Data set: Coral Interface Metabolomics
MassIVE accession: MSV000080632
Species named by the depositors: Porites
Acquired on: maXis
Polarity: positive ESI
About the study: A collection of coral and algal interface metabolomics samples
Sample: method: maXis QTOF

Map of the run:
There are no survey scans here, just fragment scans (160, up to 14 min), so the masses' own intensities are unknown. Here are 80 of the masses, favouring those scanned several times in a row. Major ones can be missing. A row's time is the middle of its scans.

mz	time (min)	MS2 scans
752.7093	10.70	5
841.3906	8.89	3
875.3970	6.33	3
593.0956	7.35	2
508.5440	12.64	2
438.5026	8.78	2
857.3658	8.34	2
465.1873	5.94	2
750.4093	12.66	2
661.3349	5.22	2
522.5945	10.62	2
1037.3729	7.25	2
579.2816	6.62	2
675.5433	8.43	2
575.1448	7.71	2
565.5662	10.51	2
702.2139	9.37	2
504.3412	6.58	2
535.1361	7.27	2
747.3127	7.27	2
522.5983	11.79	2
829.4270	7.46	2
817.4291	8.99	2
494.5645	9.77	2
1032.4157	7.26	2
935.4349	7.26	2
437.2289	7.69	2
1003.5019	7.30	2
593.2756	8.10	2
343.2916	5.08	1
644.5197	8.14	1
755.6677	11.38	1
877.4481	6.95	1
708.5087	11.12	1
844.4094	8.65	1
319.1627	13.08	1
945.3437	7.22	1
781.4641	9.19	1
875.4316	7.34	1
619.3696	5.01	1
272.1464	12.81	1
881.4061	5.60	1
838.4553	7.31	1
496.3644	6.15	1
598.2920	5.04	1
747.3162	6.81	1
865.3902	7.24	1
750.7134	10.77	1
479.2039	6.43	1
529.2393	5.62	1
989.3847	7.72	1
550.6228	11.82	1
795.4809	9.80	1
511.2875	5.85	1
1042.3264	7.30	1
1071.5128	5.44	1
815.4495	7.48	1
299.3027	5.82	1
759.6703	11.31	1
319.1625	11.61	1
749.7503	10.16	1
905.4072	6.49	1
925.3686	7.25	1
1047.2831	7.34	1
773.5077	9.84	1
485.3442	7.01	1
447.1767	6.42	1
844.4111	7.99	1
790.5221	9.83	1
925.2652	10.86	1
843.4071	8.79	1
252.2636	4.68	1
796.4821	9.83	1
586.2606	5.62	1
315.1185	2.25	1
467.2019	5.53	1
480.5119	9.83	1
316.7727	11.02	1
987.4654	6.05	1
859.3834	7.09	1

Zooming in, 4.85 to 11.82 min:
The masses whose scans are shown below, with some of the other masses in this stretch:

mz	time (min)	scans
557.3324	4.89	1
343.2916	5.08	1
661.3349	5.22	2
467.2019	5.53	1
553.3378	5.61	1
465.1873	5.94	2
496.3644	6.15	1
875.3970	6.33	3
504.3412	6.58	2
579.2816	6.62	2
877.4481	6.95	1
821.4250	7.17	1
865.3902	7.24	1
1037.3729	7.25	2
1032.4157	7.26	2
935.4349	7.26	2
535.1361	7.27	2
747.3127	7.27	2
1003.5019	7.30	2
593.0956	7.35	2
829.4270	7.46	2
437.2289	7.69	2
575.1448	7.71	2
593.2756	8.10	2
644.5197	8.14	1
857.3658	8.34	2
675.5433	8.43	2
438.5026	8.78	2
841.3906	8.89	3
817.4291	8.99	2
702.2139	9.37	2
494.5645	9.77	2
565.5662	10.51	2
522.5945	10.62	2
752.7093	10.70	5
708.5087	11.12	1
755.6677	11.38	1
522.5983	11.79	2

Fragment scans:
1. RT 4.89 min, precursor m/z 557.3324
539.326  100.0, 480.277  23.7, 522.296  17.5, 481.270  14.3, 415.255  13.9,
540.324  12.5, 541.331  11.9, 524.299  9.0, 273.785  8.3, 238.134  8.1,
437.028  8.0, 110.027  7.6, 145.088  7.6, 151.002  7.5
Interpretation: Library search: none. Candidate ion formulas, none certain: C28H50N2O7P+ 0.50; C30H45N4O6+ 0.17. The first would be C28H49N2O7P as [M+H]+. If C28H50N2O7P+: assigned product ions: 539.326 C28H48N2O6P+, 522.296 C28H45NO6P+, 481.270 C26H42O6P+, 415.255 C17H40N2O7P+. Neutral losses: H2O + NH3 to 522.296.

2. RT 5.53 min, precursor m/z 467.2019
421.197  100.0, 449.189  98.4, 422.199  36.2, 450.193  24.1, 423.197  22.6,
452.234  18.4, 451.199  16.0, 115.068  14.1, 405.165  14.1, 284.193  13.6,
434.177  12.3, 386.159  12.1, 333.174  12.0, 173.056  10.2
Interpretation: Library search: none. No formula scored well. Neutral losses: CH2O2 to 421.197. By mass alone: 173.056 C6H9N2O4+.

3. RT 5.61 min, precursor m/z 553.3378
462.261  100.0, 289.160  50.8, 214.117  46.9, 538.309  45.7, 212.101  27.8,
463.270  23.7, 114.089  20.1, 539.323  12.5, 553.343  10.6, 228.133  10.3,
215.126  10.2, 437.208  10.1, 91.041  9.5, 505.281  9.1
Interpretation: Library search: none. No formula scored well.

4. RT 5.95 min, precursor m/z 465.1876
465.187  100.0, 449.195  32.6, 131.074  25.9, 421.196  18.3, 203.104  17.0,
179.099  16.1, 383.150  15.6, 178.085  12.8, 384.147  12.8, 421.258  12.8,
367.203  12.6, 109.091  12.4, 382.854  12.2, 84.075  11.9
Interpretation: Tentative composition C25H30NaO7+.

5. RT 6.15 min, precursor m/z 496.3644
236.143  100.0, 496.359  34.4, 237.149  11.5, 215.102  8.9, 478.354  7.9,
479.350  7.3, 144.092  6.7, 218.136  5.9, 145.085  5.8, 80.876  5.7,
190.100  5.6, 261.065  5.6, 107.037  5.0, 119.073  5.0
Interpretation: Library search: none. No formula scored well.

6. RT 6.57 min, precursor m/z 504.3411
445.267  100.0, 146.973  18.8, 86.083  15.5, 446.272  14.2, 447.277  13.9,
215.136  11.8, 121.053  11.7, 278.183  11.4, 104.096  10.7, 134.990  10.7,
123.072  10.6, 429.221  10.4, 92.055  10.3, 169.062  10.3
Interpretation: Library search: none. No formula scored well. Neutral losses: C3H9N to 445.267.

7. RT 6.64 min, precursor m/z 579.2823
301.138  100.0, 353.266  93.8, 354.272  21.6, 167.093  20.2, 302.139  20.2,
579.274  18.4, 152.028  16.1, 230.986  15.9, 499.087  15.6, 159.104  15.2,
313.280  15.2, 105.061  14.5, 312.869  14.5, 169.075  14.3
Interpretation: Tentative composition C25H48NaO11S+. Another ion of the same compound would help confirm this.

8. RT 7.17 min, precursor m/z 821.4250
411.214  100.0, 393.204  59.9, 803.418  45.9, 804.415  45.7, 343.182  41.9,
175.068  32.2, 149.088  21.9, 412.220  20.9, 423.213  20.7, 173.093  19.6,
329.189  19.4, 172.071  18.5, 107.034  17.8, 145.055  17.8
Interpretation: Possibly a dimer of the ion at 411.214. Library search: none. No formula scored well. Neutral losses: H2O to 803.418. By mass alone: 172.071 C6H10N3O3+.

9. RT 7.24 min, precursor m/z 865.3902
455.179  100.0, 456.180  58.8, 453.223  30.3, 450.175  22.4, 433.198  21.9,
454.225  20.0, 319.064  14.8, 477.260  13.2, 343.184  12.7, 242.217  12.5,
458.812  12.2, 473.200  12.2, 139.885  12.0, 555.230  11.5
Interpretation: Tentative composition C52H58NaO10+. (p = 0.58).
Assigned peaks:
- 555.230 C39H32NaO2+
- 454.225 C32H31NaO+•
- 433.198 C25H30NaO5+
- 319.064 C10H16NaO10+

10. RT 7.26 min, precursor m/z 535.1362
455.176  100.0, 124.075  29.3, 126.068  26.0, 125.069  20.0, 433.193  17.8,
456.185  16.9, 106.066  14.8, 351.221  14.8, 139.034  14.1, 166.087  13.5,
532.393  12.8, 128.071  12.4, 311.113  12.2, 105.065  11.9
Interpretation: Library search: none. No formula scored well. By mass alone: 128.071 C6H10NO2+, 106.066 C7H8N+.

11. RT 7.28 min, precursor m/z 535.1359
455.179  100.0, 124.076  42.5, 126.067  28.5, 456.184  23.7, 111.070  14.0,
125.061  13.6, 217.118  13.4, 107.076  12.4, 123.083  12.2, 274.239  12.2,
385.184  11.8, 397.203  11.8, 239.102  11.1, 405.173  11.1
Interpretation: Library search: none. No formula scored well. Neutral losses: SO3 to 455.179. By mass alone: 124.076 C7H10NO+.

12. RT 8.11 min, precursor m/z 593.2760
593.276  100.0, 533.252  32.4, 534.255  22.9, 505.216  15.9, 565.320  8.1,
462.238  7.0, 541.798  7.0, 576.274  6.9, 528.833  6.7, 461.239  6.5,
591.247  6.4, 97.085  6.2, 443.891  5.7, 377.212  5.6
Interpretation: Tentative composition C35H37N4O5+.

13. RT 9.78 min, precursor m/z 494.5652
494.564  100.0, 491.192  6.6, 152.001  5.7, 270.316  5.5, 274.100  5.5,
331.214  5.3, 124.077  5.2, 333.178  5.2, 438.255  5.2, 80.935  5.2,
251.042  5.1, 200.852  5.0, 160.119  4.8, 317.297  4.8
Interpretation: Tentative composition C34H72N+.

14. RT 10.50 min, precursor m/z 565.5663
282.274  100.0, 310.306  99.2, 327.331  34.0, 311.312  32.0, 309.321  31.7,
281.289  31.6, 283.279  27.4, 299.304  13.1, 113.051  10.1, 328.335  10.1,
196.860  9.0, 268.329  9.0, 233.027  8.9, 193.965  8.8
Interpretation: Tentative composition C36H73N2O2+. Some main peaks are unassigned, so the spectrum may be mixed.

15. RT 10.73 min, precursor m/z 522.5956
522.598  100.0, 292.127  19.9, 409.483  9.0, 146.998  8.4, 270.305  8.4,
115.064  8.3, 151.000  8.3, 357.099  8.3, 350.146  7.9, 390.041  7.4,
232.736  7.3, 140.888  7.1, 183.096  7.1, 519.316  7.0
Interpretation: Tentative composition C36H76N+.

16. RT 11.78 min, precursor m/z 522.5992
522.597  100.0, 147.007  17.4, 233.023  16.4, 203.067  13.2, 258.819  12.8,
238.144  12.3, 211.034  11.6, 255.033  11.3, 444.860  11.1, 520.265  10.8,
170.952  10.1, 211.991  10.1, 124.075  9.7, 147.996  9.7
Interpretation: Tentative composition C36H76N+. This scan alone may not settle the call. Some main peaks are unassigned, so the spectrum may be mixed.

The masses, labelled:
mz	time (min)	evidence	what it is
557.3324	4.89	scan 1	unassigned
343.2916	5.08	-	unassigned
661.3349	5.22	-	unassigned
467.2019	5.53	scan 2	unassigned
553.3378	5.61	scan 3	unassigned
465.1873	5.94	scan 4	tentatively C25H30NaO7+
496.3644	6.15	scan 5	unassigned
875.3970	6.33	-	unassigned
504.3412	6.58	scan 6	unassigned
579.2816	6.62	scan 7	tentatively C25H48NaO11S+
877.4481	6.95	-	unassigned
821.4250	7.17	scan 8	unassigned
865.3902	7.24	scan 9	tentatively C52H58NaO10+
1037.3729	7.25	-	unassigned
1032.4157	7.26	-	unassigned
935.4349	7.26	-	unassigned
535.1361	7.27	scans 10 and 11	unassigned
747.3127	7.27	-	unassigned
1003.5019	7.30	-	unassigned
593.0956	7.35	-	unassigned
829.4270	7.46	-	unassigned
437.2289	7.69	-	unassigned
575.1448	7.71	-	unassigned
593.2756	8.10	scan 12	tentatively C35H37N4O5+
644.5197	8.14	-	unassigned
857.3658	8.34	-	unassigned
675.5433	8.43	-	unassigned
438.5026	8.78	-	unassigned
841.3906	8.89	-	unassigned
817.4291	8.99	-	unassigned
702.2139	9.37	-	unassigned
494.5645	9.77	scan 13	tentatively C34H72N+
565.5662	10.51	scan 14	tentatively C36H73N2O2+ (the spectrum may be mixed)
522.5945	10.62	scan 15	tentatively C36H76N+
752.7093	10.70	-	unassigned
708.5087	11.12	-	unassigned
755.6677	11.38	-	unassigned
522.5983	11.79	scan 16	tentatively C36H76N+ (the spectrum may be mixed)